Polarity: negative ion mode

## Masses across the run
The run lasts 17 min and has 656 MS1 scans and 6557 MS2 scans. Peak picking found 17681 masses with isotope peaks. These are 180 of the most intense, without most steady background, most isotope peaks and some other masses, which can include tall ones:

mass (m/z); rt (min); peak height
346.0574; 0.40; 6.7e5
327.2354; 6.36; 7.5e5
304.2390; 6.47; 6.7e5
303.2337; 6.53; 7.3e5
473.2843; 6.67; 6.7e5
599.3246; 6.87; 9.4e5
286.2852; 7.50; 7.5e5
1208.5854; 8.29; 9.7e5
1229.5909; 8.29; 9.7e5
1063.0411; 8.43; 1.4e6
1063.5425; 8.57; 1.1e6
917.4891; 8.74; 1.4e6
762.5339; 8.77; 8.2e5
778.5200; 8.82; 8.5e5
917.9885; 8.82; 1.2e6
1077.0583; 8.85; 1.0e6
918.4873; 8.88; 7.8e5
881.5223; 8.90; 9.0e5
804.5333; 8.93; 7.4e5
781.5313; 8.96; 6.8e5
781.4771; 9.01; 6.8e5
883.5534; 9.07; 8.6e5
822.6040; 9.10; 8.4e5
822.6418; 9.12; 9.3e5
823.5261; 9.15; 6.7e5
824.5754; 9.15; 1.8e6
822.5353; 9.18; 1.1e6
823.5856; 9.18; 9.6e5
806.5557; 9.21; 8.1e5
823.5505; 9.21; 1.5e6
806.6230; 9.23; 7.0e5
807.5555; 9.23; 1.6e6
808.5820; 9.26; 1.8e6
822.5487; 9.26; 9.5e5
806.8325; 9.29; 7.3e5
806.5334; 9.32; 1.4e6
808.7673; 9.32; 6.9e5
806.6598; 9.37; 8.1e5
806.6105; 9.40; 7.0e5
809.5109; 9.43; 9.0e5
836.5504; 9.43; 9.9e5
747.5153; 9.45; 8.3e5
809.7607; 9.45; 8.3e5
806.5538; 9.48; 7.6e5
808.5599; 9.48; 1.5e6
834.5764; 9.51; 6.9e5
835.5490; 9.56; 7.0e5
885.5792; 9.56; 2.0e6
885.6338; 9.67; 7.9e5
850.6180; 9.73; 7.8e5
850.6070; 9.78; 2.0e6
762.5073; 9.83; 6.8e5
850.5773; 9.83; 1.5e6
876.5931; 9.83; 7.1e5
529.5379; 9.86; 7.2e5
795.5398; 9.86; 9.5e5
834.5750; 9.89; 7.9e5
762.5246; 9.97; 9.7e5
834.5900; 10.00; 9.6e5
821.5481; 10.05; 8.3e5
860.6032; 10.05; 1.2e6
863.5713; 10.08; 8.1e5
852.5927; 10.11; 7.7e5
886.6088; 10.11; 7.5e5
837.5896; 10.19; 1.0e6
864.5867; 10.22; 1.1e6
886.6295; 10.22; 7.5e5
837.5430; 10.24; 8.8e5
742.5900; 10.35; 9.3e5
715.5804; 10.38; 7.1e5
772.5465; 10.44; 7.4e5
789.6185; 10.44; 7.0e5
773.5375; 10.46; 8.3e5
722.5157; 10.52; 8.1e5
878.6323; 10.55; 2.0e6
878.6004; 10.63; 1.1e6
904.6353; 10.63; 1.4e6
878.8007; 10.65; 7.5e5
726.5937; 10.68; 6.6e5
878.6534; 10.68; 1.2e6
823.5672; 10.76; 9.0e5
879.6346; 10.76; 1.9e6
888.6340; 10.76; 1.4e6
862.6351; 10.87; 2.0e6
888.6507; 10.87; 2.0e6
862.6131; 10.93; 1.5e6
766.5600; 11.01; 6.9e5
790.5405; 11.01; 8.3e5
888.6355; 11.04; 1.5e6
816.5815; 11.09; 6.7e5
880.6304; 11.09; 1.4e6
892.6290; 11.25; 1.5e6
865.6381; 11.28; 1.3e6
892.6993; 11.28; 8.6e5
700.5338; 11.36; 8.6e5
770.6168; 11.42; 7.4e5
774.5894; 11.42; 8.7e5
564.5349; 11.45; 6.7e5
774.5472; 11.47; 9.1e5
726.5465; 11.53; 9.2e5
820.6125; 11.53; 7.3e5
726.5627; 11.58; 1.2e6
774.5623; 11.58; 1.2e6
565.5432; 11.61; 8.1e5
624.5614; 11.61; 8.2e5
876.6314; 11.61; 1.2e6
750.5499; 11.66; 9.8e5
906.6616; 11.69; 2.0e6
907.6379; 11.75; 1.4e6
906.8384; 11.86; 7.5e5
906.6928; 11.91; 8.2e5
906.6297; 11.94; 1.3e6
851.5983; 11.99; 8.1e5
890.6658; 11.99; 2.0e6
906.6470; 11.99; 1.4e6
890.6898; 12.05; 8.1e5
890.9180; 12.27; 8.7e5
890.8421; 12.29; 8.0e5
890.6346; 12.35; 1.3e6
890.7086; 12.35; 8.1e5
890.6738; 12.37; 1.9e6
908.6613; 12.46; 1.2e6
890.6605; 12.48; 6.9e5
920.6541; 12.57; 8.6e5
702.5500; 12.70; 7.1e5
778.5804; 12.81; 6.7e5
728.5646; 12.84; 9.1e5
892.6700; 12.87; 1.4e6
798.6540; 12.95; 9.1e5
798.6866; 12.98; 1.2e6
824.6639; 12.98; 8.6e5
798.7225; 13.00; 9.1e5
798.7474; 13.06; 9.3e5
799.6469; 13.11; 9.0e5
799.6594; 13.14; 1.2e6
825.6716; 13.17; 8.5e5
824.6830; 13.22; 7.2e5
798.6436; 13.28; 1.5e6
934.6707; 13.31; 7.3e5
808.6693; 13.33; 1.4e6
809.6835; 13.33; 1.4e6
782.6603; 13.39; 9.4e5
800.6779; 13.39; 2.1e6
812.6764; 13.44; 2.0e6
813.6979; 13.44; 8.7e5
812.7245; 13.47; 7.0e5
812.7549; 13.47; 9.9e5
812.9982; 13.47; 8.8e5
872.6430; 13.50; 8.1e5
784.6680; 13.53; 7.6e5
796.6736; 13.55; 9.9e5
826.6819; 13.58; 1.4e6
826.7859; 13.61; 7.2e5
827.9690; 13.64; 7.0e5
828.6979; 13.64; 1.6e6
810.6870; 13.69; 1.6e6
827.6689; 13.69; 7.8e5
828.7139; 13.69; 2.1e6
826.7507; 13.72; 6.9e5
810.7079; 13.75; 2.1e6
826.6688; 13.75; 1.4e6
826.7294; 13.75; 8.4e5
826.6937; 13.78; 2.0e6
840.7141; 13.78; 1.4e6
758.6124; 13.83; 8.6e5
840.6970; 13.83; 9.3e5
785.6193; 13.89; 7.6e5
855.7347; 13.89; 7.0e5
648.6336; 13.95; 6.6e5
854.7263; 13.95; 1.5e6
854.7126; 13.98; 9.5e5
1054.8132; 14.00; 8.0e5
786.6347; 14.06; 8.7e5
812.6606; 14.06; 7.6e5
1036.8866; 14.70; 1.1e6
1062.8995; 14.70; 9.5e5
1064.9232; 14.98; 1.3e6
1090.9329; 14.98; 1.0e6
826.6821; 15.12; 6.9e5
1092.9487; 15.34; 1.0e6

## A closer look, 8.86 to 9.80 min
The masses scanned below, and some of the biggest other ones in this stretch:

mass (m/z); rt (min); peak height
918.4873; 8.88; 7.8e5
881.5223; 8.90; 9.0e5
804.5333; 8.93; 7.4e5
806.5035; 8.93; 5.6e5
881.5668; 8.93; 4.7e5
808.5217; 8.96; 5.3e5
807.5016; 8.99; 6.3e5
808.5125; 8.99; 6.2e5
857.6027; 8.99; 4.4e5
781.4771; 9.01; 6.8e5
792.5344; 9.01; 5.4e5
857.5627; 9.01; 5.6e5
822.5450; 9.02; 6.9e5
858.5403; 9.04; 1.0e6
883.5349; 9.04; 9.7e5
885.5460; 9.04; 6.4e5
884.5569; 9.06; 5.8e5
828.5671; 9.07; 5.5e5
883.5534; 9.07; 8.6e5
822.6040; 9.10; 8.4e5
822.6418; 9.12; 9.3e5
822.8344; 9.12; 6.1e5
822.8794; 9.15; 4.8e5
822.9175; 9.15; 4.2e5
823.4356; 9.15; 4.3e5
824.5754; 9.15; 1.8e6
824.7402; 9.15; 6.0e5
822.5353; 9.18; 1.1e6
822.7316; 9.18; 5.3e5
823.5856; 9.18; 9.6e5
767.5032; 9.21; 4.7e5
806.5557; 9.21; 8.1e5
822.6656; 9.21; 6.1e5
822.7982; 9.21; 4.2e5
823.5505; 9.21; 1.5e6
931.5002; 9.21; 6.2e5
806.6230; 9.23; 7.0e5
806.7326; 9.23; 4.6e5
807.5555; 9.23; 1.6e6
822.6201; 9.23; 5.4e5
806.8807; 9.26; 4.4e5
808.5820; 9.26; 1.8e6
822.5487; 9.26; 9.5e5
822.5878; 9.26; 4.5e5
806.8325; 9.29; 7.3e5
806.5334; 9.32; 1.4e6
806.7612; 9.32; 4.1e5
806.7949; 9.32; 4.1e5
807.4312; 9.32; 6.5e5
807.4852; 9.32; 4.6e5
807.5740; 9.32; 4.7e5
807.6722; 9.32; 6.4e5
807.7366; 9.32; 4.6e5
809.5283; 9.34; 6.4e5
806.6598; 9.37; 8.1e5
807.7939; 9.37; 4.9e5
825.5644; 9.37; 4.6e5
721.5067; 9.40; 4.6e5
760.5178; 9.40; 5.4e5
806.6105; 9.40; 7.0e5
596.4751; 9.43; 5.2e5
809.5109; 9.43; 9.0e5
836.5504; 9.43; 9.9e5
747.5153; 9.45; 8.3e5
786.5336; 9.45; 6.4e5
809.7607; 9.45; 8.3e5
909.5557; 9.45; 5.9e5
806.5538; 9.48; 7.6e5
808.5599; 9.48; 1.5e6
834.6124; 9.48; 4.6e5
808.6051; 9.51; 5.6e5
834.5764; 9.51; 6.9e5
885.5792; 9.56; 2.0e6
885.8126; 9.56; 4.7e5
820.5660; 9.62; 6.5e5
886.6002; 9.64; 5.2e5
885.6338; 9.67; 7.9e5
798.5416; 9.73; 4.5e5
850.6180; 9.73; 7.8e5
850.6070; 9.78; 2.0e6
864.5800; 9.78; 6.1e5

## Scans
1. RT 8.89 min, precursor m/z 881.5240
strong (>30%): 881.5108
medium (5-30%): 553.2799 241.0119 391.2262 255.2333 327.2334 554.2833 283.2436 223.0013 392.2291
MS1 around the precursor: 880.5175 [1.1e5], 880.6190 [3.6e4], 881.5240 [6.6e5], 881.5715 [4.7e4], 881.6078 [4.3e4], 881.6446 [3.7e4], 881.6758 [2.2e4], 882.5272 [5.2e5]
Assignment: Fragment formulas: 553.2799 C25H46O11P-, 255.2333 C16H31O2-, 241.0119 C6H10O8P-. PI 16:0_22:6, C47H79O13P, [M-H]-; phosphatidylinositol by its class-specific fragments. Chain lengths come from the fragments; sn-positions and double-bond positions are open.

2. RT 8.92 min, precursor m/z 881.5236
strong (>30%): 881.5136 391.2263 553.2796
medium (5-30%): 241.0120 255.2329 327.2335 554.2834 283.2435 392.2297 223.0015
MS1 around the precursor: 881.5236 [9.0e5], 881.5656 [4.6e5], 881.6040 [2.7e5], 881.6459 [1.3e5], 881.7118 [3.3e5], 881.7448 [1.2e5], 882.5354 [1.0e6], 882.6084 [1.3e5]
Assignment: Characteristic ions: 241.0120 inositol phosphate minus water. C47H79O13P, seen as [M-H]-: PI 16:0_22:6. Belongs to phosphatidylinositol.

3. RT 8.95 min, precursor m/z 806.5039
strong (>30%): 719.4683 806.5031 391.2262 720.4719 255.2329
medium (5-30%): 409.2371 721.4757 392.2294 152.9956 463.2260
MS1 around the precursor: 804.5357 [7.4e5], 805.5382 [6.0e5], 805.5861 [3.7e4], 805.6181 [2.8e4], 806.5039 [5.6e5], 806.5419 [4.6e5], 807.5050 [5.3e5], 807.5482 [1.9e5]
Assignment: Fragment formulas: 255.2329 C16H31O2-, 152.9956 C3H6O5P-. Likely formula C44H74NO10P ([M-H]-, ion C44H73NO10P-). (p = 0.96) Class: Glycerophospholipids.

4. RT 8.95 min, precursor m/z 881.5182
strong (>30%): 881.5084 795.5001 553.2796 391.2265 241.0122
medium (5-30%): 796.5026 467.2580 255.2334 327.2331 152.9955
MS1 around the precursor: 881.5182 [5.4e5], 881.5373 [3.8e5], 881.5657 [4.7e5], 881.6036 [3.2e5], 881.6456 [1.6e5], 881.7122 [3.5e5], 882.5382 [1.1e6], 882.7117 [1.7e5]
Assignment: Assigned product ions: 553.2796 C25H46O11P-, 255.2334 C16H31O2-, 152.9955 C3H6O5P-. C47H78O13P- fits the precursor's mass; [M-H]- of C47H79O13P. Structure not assigned.

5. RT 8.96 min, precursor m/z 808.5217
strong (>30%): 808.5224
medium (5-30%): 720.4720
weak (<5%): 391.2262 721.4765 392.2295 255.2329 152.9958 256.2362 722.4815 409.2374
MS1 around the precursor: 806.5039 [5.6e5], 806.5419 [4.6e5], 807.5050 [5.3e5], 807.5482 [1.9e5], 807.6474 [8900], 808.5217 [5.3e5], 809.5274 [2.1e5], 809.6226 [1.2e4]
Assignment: Fragment formulas: 255.2329 C16H31O2-, 152.9958 C3H6O5P-. The ion is C44H75NO10P-.

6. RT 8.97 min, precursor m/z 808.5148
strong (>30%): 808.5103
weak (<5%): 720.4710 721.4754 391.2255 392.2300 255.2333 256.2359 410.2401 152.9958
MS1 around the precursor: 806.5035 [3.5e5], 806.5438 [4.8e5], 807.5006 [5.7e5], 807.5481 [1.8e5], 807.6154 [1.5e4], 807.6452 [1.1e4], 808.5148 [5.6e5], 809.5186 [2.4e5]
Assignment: Assigned ions: 255.2333 C16H31O2-, 152.9958 C3H6O5P-. The ion is C44H75NO10P-.

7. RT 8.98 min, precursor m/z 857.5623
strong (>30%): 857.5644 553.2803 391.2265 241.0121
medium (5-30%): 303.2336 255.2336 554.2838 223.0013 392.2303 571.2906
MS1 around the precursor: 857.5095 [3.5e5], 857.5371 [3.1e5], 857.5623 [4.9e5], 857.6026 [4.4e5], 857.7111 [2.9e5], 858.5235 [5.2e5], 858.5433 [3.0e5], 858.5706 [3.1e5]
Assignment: Fragment formulas: 553.2803 C25H46O11P-, 303.2336 C20H31O2-. Tentative composition C46H82O12P-. (p = 0.68) The spectrum may be mixed.

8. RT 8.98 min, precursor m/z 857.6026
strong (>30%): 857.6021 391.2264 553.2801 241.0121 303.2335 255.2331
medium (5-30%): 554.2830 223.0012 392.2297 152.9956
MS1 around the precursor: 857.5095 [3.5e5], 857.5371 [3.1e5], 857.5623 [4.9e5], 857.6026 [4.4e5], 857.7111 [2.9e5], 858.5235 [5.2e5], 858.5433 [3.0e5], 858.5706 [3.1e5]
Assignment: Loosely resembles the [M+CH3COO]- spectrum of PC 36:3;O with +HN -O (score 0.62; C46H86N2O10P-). The spectrum may be mixed.

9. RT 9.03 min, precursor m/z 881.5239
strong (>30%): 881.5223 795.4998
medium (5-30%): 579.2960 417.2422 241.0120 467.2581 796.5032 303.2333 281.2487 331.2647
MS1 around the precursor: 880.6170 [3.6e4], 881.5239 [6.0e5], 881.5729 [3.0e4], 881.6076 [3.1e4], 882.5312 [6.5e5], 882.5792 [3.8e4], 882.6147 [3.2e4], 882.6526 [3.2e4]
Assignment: Fragments: 579.2960 C27H48O11P-, 241.0120 C6H10O8P-. Tentative composition C47H78O13P-. (p = 0.86) Class: Glycerophospholipids.

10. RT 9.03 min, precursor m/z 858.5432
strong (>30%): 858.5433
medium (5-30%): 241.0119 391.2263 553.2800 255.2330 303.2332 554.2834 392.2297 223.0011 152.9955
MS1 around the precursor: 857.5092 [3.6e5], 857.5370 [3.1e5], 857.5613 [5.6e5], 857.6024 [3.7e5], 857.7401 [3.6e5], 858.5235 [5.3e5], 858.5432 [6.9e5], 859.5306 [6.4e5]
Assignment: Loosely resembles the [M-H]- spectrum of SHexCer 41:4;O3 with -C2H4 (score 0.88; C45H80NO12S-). The spectrum may be mixed.

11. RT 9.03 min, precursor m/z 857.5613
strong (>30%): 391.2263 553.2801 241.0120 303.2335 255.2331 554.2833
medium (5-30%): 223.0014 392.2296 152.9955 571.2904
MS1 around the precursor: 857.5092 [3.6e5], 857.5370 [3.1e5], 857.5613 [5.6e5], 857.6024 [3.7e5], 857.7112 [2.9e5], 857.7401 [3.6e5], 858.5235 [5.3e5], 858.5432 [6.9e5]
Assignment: Tentative composition C46H82O12P-. (p = 0.68) The spectrum may be mixed.

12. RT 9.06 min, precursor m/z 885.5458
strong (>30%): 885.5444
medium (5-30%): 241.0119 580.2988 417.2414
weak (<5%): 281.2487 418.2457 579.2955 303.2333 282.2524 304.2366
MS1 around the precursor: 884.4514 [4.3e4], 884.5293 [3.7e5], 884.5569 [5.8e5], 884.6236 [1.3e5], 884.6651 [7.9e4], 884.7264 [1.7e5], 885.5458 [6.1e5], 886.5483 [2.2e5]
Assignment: A weak lead: PI 38:5, C47H81O13P, [M-H]-. What was isolated is the M+2 isotope of that ion. (p = 0.58) The spectrum may be mixed.

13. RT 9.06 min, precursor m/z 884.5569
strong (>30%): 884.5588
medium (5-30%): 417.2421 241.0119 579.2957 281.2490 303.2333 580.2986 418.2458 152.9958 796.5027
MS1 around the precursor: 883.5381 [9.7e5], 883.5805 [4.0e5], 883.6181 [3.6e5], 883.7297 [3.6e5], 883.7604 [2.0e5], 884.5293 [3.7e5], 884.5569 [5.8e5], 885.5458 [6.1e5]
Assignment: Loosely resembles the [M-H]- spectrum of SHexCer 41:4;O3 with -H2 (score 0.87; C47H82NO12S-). The spectrum may be mixed.

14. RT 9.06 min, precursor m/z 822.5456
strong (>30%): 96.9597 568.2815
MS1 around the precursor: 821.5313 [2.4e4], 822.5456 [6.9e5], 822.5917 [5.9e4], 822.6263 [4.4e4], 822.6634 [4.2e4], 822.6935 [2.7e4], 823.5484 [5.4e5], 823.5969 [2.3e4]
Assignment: Assigned product ions: 568.2815 C25H46NO11S-, 96.9597 HO4S-. A weak lead: SHexCer 36:1;O3, C42H81NO12S, [M-H]-. (p = 0.68)

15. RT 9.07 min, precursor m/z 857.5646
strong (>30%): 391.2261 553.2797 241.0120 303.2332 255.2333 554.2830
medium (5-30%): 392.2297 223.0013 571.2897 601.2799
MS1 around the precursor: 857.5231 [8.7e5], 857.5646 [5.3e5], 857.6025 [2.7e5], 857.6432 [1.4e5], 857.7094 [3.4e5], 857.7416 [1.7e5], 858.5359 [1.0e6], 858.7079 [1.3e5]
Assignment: Fragments: 553.2797 C25H46O11P-, 303.2332 C20H31O2-, 241.0120 C6H10O8P-. Tentative composition C46H82O12P-. (p = 0.68) The spectrum may be mixed.

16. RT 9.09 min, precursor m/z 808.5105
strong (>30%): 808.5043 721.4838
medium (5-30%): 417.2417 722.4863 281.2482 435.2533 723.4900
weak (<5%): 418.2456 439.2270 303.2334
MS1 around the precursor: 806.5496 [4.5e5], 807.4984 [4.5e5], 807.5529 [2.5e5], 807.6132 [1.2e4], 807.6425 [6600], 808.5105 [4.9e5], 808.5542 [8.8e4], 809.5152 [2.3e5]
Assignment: Characteristic ions: 303.2334 fatty acyl carboxylate 20:4, 281.2482 fatty acyl carboxylate 18:1. Tentative: PS 18:1_20:4 (C44H76NO10P, [M-H]-). Class: phosphatidylserine.

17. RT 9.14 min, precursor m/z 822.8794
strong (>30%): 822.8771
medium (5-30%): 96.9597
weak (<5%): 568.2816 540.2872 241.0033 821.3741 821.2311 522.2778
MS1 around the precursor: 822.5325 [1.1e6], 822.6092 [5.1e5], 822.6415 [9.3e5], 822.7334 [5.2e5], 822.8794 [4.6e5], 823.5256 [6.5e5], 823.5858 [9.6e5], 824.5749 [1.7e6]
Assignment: Reads as multiply charged ion. Another ion of the same compound would help confirm this. (p = 0.90) The spectrum may be mixed.

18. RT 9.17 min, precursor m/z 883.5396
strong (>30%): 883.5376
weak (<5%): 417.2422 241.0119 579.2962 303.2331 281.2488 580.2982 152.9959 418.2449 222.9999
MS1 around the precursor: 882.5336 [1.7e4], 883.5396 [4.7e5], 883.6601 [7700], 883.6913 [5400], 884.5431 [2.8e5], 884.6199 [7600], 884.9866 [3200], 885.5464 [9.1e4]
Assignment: Assigned ions: 579.2962 C27H48O11P-, 241.0119 C6H10O8P-. [M-H]- of PI 18:1_20:4, C47H81O13P (rule-based lipid annotation).

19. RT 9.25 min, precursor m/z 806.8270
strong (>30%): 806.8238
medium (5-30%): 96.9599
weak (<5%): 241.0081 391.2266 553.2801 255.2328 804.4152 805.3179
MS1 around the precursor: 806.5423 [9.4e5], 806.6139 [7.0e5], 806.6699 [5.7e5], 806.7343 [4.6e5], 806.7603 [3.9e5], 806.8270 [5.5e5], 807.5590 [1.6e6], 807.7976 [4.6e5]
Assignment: Reads as multiply charged ion. Another ion of the same compound would help confirm this. (p = 0.90) The spectrum may be mixed.

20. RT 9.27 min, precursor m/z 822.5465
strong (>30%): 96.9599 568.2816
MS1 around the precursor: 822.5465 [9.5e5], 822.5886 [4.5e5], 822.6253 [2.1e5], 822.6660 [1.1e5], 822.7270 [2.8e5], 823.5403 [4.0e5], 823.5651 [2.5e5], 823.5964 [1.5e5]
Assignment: Peaks explained: 568.2816 C25H46NO11S-, 96.9599 HO4S-. A weak lead: SHexCer 36:1;O3, C42H81NO12S, [M-H]-. (p = 0.68) The spectrum may be mixed.

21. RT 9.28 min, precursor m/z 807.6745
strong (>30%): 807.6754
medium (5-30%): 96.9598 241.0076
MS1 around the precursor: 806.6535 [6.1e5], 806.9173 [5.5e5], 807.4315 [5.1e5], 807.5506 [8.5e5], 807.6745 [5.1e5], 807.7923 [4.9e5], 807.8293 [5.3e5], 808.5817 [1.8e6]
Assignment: Reads as multiply charged ion. Another ion of the same compound would help confirm this. (p = 0.90) The spectrum may be mixed.

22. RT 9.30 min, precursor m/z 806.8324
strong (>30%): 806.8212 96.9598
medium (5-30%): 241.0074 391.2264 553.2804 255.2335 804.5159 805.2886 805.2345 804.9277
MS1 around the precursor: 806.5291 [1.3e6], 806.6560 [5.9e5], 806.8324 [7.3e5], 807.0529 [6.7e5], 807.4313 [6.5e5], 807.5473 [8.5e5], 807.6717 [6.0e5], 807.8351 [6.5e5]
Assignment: Reads as multiply charged ion. Another ion of the same compound would help confirm this. (p = 0.90) The spectrum may be mixed.

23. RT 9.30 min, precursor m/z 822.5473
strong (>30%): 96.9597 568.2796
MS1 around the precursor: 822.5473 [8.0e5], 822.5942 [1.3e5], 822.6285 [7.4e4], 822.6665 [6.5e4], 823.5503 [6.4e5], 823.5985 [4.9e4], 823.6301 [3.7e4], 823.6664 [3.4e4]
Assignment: Assigned ions: 568.2796 C25H46NO11S-, 96.9597 HO4S-. A weak lead: SHexCer 36:1;O3, C42H81NO12S, [M-H]-. (p = 0.68)

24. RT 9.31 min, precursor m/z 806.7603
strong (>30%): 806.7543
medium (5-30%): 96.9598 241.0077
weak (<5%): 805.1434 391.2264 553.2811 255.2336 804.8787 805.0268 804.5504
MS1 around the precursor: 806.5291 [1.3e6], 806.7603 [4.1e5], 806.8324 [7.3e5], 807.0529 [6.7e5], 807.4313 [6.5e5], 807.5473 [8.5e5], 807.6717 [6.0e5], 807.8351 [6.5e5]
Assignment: Reads as multiply charged ion. Another ion of the same compound would help confirm this. (p = 0.90) The spectrum may be mixed.

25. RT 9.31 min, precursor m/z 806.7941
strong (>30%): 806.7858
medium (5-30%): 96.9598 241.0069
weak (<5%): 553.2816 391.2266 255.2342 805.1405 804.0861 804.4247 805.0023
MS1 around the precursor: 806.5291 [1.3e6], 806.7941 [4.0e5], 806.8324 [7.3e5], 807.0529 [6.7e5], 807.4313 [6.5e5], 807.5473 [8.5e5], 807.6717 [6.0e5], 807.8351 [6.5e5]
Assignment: Reads as multiply charged ion. Another ion of the same compound would help confirm this. (p = 0.90) The spectrum may be mixed.

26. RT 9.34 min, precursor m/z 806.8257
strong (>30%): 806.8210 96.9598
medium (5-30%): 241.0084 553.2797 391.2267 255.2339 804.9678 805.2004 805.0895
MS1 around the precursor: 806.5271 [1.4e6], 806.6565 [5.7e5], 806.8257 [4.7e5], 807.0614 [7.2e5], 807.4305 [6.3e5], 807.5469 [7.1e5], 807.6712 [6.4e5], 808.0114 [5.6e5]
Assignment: Reads as multiply charged ion. Another ion of the same compound would help confirm this. (p = 0.90) The spectrum may be mixed.

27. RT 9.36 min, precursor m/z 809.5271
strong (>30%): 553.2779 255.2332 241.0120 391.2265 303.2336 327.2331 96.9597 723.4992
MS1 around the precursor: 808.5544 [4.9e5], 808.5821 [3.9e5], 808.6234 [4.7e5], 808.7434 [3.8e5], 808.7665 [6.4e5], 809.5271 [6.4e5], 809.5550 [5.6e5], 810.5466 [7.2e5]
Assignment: Fragment formulas: 553.2779 C25H46O11P-, 303.2336 C20H31O2-, 255.2332 C16H31O2-, 241.0120 C6H10O8P-. Likely the lipid PI 32:0 (C41H79O13P, [M-H]-). (p = 0.81) The spectrum may be mixed.

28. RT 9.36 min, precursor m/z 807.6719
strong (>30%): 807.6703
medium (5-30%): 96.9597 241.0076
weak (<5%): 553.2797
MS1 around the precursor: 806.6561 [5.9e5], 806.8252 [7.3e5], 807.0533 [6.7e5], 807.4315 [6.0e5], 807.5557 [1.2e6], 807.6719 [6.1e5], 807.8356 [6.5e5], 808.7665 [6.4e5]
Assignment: Reads as multiply charged ion. Another ion of the same compound would help confirm this. (p = 0.90) The spectrum may be mixed.

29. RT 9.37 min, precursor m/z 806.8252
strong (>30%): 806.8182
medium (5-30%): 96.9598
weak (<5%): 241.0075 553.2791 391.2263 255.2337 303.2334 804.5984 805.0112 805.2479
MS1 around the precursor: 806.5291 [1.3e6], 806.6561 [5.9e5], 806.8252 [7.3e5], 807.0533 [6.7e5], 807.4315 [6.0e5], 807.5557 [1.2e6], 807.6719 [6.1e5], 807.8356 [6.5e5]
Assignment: Reads as multiply charged ion. Another ion of the same compound would help confirm this. (p = 0.90) The spectrum may be mixed.

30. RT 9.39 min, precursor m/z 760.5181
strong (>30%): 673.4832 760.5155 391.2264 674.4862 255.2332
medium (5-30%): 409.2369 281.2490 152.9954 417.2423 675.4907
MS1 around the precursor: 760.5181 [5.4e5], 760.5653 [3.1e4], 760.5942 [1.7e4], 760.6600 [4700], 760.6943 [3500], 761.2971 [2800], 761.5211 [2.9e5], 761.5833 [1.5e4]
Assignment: Fragments: 673.4832 C37H70O8P-, 281.2490 C18H33O2-, 255.2332 C16H31O2-, 152.9954 C3H6O5P-. Level 3: PS 16:0_18:1 | C40H76NO10P | [M-H]-.

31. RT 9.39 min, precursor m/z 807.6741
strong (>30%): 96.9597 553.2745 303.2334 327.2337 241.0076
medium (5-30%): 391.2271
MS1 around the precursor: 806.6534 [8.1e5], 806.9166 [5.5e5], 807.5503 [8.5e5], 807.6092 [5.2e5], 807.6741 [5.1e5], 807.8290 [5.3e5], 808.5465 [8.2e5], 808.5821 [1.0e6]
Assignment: Reads as multiply charged ion. Another ion of the same compound would help confirm this. (p = 0.90) The spectrum may be mixed.

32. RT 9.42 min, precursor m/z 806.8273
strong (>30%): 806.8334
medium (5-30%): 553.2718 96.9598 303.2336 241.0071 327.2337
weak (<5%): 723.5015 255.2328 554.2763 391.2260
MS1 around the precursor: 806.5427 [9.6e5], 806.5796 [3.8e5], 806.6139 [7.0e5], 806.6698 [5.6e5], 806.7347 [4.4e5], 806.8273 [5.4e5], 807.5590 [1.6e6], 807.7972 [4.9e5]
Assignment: Reads as multiply charged ion. Another ion of the same compound would help confirm this. (p = 0.90) The spectrum may be mixed.

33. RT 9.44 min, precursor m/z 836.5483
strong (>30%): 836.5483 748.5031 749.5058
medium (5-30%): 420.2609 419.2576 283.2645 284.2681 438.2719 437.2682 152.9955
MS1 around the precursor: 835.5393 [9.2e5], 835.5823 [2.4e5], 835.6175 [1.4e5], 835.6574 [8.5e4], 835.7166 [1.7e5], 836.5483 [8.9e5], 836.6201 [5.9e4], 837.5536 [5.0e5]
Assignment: Assigned ions: 283.2645 C18H35O2-, 152.9955 C3H6O5P-. Tentative composition C46H79NO10P-.

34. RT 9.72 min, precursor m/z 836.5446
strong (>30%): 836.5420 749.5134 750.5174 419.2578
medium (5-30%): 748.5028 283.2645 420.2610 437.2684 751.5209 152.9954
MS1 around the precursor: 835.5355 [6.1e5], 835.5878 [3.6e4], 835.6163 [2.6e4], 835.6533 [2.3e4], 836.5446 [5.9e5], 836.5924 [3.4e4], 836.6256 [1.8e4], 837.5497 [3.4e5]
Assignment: Assigned product ions: 749.5134 C43H74O8P-, 283.2645 C18H35O2-, 152.9954 C3H6O5P-. [M-H]- of PS 40:5, C46H80NO10P (rule-based lipid annotation).

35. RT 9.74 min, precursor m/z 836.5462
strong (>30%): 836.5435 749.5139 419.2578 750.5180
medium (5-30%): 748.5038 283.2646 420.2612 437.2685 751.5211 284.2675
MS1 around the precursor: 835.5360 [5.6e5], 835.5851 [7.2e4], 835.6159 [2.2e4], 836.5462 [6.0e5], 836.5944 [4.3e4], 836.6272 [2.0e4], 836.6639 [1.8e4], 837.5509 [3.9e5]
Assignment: Assigned product ions: 749.5139 C43H74O8P-, 283.2646 C18H35O2-. Lipid: PS 40:5 (C46H80NO10P, [M-H]-).

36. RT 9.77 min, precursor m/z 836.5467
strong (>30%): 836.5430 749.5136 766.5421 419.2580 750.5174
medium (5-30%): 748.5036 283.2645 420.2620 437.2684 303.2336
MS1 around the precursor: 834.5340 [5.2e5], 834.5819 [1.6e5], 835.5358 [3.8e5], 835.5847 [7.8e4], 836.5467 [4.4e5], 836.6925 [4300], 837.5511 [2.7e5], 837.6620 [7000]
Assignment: Tentative composition C46H77NO10P-. What was isolated is the M+2 isotope of that ion. (p = 0.79)

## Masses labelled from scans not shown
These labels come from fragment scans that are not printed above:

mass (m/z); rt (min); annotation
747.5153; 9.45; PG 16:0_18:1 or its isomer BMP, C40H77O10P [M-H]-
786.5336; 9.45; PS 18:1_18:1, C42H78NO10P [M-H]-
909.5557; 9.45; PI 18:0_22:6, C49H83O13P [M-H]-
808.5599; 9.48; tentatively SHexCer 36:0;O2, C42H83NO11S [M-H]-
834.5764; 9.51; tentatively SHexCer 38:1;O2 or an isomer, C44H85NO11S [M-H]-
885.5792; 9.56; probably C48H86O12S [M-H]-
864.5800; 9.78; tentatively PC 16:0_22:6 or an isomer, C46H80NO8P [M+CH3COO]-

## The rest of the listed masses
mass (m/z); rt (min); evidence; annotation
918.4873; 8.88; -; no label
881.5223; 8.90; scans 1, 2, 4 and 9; PI 16:0_22:6, C47H79O13P [M-H]-
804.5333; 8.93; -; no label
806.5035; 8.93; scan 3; probably C44H74NO10P [M-H]-
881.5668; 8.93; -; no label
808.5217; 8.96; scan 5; probably C44H75NO10P-
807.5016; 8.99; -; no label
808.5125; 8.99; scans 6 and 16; tentatively PS 18:1_20:4 or an isomer, C44H76NO10P [M-H]-
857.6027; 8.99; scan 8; no label
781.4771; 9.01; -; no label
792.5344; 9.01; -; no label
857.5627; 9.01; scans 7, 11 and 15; tentatively C46H82O12P- (the spectrum may be mixed)
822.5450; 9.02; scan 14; tentatively SHexCer 36:1;O3, C42H81NO12S [M-H]-
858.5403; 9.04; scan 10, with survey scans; probably an isotope peak of 857.5366
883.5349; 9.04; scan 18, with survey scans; probably an isotope peak of 882.5326, and not the ion that its scan alone suggests
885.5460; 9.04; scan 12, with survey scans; probably an isotope peak of 883.5534
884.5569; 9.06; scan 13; no label
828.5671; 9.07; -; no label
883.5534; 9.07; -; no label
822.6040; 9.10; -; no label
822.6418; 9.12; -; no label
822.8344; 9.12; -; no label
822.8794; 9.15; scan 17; probably a multiply charged ion
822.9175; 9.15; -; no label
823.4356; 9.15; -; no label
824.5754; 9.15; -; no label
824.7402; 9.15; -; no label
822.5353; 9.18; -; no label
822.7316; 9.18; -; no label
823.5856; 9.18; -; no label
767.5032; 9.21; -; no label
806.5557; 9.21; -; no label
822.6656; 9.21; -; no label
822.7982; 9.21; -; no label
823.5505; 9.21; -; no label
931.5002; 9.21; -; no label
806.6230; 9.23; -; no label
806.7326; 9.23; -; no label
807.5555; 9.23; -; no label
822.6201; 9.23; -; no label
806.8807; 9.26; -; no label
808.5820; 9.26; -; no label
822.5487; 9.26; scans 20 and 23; tentatively SHexCer 36:1;O3, C42H81NO12S [M-H]- (the spectrum may be mixed)
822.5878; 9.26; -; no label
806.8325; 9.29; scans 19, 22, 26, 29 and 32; probably a multiply charged ion
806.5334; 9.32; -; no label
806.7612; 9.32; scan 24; probably a multiply charged ion
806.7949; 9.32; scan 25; probably a multiply charged ion
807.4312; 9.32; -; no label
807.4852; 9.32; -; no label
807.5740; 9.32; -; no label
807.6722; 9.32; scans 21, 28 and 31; probably a multiply charged ion
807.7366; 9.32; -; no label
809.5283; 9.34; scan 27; likely PI 32:0, C41H79O13P [M-H]- (the spectrum may be mixed)
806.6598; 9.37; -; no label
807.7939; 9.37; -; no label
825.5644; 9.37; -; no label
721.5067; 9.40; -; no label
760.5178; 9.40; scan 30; PS 16:0_18:1, C40H76NO10P [M-H]-
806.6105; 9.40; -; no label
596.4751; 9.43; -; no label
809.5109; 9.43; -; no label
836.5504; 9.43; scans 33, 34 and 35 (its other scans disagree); PS 40:5, C46H80NO10P [M-H]-
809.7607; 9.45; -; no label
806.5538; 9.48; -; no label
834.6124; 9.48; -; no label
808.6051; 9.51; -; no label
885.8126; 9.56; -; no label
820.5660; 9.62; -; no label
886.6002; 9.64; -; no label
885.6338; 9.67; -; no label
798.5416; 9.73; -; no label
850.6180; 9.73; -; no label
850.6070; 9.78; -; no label